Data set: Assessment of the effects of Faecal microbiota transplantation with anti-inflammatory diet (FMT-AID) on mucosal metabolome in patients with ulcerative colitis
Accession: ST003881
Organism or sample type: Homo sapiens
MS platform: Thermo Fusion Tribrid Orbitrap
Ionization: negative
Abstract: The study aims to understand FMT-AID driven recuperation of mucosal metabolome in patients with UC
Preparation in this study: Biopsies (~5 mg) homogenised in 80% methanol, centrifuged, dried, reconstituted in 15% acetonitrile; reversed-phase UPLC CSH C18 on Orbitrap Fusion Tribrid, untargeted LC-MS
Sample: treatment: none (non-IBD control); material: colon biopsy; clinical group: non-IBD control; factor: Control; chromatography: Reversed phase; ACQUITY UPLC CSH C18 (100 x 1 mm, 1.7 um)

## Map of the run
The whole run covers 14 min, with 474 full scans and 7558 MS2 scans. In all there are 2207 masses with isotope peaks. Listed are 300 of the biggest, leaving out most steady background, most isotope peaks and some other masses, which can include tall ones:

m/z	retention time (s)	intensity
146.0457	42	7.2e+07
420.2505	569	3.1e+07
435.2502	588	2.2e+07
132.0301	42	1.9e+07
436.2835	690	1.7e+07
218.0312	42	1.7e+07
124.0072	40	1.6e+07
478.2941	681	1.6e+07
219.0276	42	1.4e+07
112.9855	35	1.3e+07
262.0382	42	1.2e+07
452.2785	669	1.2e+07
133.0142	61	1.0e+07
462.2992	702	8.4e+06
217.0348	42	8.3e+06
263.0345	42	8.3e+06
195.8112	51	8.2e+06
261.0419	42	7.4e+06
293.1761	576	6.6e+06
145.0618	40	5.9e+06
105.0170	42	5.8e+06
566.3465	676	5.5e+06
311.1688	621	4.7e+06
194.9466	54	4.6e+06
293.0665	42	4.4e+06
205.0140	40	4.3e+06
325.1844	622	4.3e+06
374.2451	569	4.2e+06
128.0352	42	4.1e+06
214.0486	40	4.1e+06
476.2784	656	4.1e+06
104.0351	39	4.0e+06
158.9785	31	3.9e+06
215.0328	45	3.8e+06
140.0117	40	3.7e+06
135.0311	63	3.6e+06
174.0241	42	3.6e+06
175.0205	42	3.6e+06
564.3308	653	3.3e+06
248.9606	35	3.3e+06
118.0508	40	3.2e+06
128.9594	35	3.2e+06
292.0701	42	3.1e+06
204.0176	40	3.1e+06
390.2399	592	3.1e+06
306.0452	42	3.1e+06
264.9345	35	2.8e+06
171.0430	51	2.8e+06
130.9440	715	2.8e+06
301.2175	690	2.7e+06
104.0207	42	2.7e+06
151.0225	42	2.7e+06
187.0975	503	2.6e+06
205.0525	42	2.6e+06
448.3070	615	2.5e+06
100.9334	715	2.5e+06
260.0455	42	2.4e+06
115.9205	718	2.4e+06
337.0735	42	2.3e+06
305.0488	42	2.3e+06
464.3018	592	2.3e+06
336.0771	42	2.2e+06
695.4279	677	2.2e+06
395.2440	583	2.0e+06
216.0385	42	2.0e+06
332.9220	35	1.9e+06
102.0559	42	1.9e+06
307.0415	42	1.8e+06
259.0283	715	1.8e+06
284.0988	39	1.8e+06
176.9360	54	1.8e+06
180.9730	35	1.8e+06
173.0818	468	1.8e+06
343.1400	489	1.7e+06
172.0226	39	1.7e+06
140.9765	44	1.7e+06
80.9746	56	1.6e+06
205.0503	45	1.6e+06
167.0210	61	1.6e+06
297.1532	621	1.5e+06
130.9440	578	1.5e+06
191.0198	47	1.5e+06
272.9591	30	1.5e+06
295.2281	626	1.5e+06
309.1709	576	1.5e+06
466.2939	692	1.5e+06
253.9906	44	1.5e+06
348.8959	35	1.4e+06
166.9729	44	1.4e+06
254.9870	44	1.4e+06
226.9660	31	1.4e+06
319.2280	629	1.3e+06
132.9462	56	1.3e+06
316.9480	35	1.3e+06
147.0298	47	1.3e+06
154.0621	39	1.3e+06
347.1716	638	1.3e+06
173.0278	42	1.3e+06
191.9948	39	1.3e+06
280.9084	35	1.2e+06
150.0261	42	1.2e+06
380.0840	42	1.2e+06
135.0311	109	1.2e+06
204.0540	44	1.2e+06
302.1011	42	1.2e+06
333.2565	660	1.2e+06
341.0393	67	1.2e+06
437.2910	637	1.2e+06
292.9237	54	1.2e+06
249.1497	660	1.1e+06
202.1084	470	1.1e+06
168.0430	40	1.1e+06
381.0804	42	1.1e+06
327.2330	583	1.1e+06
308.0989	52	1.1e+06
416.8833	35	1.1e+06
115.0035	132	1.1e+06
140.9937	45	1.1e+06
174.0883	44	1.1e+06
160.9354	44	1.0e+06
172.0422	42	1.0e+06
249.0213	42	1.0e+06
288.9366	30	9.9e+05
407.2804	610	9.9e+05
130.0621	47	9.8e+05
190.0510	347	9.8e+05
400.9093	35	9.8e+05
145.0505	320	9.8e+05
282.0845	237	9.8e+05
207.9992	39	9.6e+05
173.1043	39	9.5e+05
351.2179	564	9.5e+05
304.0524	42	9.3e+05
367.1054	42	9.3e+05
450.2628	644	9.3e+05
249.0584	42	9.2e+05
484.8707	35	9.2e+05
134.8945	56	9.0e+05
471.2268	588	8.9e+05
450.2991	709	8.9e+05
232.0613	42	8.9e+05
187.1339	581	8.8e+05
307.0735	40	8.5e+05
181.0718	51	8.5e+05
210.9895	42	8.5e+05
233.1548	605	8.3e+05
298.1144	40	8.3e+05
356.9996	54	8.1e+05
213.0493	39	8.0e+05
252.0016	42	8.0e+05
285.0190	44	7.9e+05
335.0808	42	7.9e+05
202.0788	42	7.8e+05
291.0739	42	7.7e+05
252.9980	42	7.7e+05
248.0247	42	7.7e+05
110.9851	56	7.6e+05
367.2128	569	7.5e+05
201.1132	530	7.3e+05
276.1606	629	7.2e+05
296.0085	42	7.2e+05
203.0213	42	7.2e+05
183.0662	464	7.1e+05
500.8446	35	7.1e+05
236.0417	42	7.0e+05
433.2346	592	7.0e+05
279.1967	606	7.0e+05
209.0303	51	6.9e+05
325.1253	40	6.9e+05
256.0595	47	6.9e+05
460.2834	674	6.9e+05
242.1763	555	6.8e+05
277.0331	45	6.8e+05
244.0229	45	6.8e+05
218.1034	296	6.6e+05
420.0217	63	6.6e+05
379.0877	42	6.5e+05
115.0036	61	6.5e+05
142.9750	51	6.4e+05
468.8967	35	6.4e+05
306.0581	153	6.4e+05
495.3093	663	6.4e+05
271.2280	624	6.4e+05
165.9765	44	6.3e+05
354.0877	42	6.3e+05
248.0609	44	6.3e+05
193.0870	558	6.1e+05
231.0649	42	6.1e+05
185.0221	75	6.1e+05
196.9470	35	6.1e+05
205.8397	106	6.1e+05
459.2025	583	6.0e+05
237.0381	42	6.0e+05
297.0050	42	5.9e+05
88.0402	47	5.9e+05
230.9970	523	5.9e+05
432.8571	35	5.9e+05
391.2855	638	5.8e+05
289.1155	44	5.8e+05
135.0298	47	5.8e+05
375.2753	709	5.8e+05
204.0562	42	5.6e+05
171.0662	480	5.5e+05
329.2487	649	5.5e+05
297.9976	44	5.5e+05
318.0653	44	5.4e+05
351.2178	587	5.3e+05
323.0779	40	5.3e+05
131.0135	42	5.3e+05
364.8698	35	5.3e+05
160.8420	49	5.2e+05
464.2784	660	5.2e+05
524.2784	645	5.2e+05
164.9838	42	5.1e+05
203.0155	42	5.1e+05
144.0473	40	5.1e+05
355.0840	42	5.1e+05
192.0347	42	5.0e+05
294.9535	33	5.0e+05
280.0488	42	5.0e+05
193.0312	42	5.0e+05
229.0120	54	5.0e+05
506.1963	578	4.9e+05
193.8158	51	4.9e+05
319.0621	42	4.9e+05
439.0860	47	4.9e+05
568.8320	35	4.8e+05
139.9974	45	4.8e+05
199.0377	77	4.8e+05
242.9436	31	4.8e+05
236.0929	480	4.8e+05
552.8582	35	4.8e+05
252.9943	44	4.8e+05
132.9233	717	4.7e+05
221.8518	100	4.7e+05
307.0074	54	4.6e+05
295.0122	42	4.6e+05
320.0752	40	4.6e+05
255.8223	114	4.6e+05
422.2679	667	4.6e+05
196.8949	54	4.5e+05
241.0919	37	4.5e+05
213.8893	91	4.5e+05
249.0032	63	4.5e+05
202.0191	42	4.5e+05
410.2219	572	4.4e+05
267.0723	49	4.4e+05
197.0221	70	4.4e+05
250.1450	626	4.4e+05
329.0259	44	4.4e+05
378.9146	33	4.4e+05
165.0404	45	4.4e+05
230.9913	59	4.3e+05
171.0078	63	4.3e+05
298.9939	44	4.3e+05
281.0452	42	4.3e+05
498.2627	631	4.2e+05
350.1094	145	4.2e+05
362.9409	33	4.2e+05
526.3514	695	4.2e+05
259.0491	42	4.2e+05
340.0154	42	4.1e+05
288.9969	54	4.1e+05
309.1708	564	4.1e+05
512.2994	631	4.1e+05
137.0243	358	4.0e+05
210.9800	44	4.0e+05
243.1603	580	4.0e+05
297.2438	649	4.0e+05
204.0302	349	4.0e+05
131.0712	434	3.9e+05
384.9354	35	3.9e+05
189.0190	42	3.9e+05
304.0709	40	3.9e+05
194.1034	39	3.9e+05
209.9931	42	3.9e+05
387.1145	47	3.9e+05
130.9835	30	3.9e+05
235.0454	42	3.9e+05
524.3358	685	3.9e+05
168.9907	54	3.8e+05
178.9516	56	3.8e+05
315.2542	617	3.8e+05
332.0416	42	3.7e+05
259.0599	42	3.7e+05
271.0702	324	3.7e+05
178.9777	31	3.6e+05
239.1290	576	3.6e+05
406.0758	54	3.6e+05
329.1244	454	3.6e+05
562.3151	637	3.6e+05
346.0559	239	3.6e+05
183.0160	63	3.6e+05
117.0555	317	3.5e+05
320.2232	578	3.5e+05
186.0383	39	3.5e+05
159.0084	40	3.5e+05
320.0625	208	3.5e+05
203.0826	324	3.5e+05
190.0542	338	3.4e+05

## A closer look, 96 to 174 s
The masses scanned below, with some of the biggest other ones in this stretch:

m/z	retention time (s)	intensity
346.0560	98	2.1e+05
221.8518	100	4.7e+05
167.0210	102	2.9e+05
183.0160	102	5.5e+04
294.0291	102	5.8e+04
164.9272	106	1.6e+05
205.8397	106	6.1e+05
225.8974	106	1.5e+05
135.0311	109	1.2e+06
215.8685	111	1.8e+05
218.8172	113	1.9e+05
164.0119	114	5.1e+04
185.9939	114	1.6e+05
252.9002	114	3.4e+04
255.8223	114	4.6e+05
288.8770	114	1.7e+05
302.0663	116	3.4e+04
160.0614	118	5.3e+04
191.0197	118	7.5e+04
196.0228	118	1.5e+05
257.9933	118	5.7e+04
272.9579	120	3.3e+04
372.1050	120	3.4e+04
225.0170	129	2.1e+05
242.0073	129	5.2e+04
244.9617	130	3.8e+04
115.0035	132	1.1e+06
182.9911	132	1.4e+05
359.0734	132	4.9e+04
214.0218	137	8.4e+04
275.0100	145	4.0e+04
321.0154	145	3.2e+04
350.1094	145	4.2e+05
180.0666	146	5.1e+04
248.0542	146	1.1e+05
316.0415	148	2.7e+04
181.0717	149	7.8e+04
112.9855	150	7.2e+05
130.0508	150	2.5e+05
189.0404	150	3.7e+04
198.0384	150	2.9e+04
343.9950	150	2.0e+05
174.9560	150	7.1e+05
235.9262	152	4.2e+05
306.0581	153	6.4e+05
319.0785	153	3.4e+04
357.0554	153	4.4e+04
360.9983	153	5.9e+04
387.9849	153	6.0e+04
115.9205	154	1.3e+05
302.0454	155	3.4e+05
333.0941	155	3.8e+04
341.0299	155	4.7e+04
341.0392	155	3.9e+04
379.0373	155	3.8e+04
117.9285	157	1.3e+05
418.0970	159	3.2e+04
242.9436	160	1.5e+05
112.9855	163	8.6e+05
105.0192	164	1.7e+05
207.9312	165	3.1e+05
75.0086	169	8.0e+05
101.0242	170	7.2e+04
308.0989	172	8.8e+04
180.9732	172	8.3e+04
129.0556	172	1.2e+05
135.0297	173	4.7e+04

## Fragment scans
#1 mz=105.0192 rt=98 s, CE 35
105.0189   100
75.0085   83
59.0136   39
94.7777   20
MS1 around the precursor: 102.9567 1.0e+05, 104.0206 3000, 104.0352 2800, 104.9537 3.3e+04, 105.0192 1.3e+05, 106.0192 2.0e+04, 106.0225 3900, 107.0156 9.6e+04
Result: Composition C3H5O4-; not identified further. Estimated probability 0.99. Class: Organooxygen compounds.
Peak assignments: 59.0136 C2H3O2- (CH2O2 lost); 75.0085 C2H3O3- (CH2O lost); 105.0189 precursor

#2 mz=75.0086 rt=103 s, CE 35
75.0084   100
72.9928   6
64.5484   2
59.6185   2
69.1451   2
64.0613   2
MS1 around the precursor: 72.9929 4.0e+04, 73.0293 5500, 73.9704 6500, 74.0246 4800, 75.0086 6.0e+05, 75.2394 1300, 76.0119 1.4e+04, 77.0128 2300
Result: Composition C2H3O3-; not identified further. A better scan would help confirm this.

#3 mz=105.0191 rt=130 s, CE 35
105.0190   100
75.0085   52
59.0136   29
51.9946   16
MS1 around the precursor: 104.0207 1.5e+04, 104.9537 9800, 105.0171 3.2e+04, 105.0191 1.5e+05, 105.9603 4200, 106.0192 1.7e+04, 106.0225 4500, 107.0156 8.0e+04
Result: Composition C3H5O4-; not identified further. Estimated probability 0.92.
Peak assignments: 51.9946 C3O-•; 59.0136 C2H3O2- (CH2O2 lost); 75.0085 C2H3O3- (CH2O lost); 105.0190 precursor

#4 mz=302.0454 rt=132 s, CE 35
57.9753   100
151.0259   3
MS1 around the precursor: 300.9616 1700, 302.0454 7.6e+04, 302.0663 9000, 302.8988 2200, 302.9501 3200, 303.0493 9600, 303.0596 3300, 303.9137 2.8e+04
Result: Ion C10H12N3O6S-; neutral C10H13N3O6S, RDBE 6; structure open.
Peak assignments: 57.9753 CNS-

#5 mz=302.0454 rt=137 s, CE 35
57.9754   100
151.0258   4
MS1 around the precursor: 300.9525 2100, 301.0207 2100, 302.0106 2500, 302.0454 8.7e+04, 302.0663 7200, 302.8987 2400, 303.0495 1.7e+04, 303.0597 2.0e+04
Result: Level 4: C10H13N3O6S | [M-H]-.
Peak assignments: 57.9754 CNS-

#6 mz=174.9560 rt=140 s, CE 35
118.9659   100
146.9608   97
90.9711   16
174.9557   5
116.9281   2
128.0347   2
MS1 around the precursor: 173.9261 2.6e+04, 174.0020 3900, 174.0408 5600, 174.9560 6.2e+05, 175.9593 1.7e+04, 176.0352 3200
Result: Reads as calcium adduct ion (CaC3H3O6-). Estimated probability 0.89.

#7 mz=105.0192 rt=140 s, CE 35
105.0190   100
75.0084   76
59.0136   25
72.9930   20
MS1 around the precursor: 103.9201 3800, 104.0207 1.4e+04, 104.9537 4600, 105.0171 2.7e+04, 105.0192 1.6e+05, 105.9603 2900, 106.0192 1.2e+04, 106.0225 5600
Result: Composition C3H5O4-; not identified further. Estimated probability 1.00.
Peak assignments: 59.0136 C2H3O2- (CH2O2 lost); 72.9930 C2HO3- (CH4O lost); 75.0084 C2H3O3- (CH2O lost); 105.0190 precursor

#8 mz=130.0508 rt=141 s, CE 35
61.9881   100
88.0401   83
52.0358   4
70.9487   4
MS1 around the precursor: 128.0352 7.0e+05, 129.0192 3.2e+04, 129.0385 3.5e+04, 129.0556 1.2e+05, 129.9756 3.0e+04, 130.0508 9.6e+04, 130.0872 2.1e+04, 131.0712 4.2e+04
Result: Composition C5H8NO3-; not identified further. Estimated probability 0.92.
Peak assignments: 88.0401 C3H6NO2- (C2H2O lost)

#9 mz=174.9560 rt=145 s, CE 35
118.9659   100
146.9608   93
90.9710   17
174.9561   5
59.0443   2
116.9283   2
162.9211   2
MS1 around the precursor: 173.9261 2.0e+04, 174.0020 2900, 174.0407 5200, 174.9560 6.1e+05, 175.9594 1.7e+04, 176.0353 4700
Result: Reads as calcium adduct ion (CaC3H3O6-). Estimated probability 0.89.

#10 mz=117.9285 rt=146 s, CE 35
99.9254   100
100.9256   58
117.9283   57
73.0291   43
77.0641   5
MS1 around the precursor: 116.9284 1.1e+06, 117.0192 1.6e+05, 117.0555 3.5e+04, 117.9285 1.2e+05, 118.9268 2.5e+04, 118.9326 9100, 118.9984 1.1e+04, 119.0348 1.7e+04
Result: Likely inorganic or metal-containing ion. Estimated probability 0.80.

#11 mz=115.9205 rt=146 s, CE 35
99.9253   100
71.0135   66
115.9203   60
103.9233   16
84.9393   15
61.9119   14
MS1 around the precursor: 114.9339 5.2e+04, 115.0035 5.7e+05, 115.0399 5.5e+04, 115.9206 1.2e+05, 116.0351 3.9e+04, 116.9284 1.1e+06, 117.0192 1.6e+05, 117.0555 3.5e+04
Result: Likely inorganic or metal-containing ion. Estimated probability 0.65.

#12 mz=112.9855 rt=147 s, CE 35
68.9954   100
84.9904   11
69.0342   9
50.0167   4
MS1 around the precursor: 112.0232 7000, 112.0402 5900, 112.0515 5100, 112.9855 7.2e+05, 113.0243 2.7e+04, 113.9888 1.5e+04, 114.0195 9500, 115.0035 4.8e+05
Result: [M-H]- of C2HF3O2, probably Trifluoroacetic acid, O=C(O)C(F)(F)F. Estimated probability 0.81. Class: Carboxylic acids and derivatives.
Ranked candidates for C2HF3O2 [M-H]-: Trifluoroacetic acid, O=C(O)C(F)(F)F: 81%; something else: 19%
Peak assignments: 68.9954 CF3- (CO2 lost); 84.9904 CF3O- (CO lost)

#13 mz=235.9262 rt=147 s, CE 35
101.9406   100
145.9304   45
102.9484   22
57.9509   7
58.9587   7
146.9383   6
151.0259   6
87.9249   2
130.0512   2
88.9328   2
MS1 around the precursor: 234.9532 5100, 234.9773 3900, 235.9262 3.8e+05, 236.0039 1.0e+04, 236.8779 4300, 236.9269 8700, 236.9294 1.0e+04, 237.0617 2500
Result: Likely inorganic or metal-containing ion. Estimated probability 0.80.

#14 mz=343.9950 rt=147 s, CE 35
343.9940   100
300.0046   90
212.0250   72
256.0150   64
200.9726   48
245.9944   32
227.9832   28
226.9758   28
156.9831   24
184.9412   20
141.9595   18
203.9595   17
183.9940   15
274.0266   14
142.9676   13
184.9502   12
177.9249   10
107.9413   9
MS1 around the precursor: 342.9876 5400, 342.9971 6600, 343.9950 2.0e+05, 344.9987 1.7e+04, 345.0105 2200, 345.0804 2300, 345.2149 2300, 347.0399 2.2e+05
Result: Likely inorganic or metal-containing ion. A better scan would help confirm this. Estimated probability 0.78.

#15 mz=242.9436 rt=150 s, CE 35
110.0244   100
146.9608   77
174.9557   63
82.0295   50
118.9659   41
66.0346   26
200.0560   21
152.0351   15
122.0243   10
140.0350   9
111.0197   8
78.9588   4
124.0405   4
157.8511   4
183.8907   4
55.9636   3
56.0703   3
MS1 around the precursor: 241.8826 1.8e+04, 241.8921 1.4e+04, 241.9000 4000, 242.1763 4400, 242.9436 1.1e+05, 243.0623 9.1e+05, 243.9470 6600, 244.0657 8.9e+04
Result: No annotation. The spectrum may be mixed.

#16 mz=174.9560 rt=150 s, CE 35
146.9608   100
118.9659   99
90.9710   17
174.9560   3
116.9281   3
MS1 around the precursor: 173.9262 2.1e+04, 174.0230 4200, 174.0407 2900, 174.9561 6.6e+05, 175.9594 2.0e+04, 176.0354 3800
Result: Reads as calcium adduct ion (CaC3H3O6-). Estimated probability 0.89.

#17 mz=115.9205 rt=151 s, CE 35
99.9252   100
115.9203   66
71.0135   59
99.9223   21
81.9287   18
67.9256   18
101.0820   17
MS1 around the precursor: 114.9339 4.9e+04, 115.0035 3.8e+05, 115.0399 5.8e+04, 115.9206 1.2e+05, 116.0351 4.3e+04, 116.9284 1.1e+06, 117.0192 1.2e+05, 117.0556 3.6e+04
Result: Likely inorganic or metal-containing ion. Estimated probability 0.65.

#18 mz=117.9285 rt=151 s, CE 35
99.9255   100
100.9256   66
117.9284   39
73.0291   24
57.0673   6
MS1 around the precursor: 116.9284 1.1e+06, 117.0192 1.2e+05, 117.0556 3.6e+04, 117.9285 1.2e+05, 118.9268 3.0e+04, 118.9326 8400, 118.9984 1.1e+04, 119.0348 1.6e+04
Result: Likely inorganic or metal-containing ion. Estimated probability 0.80.

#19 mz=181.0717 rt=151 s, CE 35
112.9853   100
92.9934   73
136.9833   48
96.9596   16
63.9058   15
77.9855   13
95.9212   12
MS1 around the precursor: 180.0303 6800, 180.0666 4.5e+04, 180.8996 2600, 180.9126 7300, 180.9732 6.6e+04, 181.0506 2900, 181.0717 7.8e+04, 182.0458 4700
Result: Best ion formula, uncertain: C6H13O6-. Much of the strong signal is not assigned to this ion. The spectrum may be mixed.

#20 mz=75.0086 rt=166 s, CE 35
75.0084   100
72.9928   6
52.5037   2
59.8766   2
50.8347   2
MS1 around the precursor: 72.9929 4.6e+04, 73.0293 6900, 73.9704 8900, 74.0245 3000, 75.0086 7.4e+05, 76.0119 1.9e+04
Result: Composition C2H3O3-; not identified further. A better scan would help confirm this.

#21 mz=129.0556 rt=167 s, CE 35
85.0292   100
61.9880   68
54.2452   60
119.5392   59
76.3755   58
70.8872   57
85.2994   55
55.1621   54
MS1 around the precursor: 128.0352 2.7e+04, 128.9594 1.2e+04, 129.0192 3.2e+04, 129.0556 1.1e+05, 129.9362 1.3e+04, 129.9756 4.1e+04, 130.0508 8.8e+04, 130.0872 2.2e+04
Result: Best ion formula, uncertain: C6H9O3-. A better scan would help confirm this. Much of the strong signal is not assigned to this ion.

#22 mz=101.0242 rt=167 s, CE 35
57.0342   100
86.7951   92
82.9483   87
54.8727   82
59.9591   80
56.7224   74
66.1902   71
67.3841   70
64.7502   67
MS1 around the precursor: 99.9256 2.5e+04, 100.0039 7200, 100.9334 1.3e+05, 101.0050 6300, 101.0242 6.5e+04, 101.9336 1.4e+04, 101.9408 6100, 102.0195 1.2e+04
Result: Best ion formula, uncertain: C4H5O3-. Much of the strong signal is not assigned to this ion. The spectrum may be mixed.

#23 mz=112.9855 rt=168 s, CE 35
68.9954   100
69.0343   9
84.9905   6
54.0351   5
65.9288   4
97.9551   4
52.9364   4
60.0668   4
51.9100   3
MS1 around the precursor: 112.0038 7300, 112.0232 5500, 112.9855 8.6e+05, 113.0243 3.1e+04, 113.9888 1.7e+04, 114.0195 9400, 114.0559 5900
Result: Ion C2F3O2-, likely [M-H]- of C2HF3O2; structure open. A better scan would help confirm this. Estimated probability 0.91.
Ranked candidates for C2HF3O2 [M-H]-: Trifluoroacetic acid, O=C(O)C(F)(F)F: 37%; 2,2-difluoro-2-hydroxyacetyl fluoride, O=C(F)C(O)(F)F: 23%; something else: 40%
Peak assignments: 68.9954 CF3- (CO2 lost); 84.9905 CF3O- (CO lost)

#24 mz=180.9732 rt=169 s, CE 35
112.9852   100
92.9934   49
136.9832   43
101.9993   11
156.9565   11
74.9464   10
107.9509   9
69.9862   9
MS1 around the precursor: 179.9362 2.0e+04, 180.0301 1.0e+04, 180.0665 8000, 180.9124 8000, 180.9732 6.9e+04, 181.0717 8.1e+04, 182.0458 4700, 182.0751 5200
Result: [M-H+HCOONa]- of C2HF3O2, probably Trifluoroacetic acid, O=C(O)C(F)(F)F. This ion alone may not settle the call. Estimated probability 0.73. The spectrum may be mixed.
Peak assignments: 112.9852 C2F3O2- (CHNaO2 lost); 136.9832 C2HF3NaO2- (CO2 lost)

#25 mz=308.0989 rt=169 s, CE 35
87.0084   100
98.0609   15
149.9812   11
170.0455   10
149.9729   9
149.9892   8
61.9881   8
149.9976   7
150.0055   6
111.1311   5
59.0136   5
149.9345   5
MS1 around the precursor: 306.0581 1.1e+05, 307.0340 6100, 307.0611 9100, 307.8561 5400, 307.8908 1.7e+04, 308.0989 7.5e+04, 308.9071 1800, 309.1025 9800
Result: [M-H]- of C11H19NO9; best candidate, uncertain: N-acetylneuraminate, CC(=O)NC1C(O)CC(O)(C(=O)O)OC1C(O)C(O)CO. Estimated probability 0.67. Class: Organooxygen compounds.
Ranked candidates for C11H19NO9 [M-H]-: N-acetylneuraminate, CC(=O)NC1C(O)CC(O)(C(=O)O)OC1C(O)C(O)CO: 67%; Aceneuramic acid, CC(=O)NC(C(O)CC(=O)C(=O)O)C(O)C(O)C(O)CO: 6%; something else: 27%
Peak assignments: 59.0136 C2H3O2-; 87.0084 C3H3O3-; 98.0609 C5H8NO-; 170.0455 C7H8NO4-

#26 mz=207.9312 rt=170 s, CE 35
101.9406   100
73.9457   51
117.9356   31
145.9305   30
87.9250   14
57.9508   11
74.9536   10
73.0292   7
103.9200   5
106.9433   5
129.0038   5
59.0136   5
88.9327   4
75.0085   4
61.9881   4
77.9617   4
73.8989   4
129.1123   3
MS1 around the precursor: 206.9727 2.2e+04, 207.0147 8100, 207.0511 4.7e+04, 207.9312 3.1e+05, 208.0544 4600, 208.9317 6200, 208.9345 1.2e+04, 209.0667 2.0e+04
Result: Likely inorganic or metal-containing ion. Estimated probability 0.80.

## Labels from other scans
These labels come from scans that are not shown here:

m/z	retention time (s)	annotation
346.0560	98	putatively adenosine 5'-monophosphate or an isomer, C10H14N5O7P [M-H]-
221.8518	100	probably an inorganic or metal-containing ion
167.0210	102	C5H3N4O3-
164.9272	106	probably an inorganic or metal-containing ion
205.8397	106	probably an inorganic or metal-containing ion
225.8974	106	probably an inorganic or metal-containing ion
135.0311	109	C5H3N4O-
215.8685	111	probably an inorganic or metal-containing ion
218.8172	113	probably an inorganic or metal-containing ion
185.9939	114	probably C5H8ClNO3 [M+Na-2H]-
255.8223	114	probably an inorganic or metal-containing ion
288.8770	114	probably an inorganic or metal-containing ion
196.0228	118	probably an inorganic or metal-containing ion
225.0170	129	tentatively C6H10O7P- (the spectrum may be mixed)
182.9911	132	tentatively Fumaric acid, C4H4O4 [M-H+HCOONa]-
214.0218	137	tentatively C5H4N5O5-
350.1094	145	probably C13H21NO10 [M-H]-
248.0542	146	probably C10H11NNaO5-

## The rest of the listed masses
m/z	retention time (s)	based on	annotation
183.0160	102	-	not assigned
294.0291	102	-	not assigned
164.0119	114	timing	probably [M-H]- of the molecule that gives 185.9939 (C5H8ClNO3)
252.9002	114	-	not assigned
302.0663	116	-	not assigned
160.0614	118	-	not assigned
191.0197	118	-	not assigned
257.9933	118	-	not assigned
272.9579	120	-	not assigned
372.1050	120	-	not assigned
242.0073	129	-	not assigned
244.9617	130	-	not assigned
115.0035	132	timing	probably [M-H]- of the molecule that gives 182.9911 (tentatively Fumaric acid)
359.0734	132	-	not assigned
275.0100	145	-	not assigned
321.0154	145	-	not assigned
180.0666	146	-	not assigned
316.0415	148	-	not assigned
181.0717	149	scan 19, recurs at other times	tentatively C6H13O6- (the spectrum may be mixed) (perhaps background, or a peak's tail)
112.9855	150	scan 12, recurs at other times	likely Trifluoroacetic acid, C2HF3O2 [M-H]-, usually a lab contaminant (perhaps background, or a peak's tail)
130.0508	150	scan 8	C5H8NO3-
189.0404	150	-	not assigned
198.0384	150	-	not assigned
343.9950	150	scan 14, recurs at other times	probably an inorganic or metal-containing ion (perhaps background, or a peak's tail)
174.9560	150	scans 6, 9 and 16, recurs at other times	probably a calcium adduct ion (perhaps background, or a peak's tail)
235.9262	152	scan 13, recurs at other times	probably an inorganic or metal-containing ion (perhaps background, or a peak's tail)
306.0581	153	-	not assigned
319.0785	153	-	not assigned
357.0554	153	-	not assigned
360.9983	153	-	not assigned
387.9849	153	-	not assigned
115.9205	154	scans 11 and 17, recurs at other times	probably an inorganic or metal-containing ion (perhaps background, or a peak's tail)
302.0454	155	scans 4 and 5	probably C10H13N3O6S [M-H]-
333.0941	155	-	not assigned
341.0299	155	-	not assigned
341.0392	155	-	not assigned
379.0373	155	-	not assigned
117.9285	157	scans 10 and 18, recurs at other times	probably an inorganic or metal-containing ion (perhaps background, or a peak's tail)
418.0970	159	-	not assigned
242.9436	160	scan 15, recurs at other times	not assigned (perhaps background, or a peak's tail)
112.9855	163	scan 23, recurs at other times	probably C2HF3O2 [M-H]- (perhaps background, or a peak's tail)
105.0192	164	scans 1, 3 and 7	C3H5O4-
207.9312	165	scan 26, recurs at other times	probably an inorganic or metal-containing ion (perhaps background, or a peak's tail)
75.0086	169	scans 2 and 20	probably C2H3O3-
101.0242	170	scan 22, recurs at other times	tentatively C4H5O3- (the spectrum may be mixed) (perhaps background, or a peak's tail)
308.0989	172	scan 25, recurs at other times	tentatively N-acetylneuraminate, C11H19NO9 [M-H]- (perhaps background, or a peak's tail)
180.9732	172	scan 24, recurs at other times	likely Trifluoroacetic acid, C2HF3O2 [M-H+HCOONa]- (the spectrum may be mixed), usually a lab contaminant (perhaps background, or a peak's tail)
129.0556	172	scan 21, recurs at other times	tentatively C6H9O3- (the spectrum may be mixed) (perhaps background, or a peak's tail)
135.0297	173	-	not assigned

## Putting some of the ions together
- At 114 s, 2 masses probably come from one molecule, C5H8ClNO3: 185.9939 [M+Na-2H]- and 164.0119 [M-H]-.
- At 132 s, 2 masses probably come from one molecule, tentatively Fumaric acid (C4H4O4): 182.9911 [M-H+HCOONa]- and 115.0035 [M-H]-.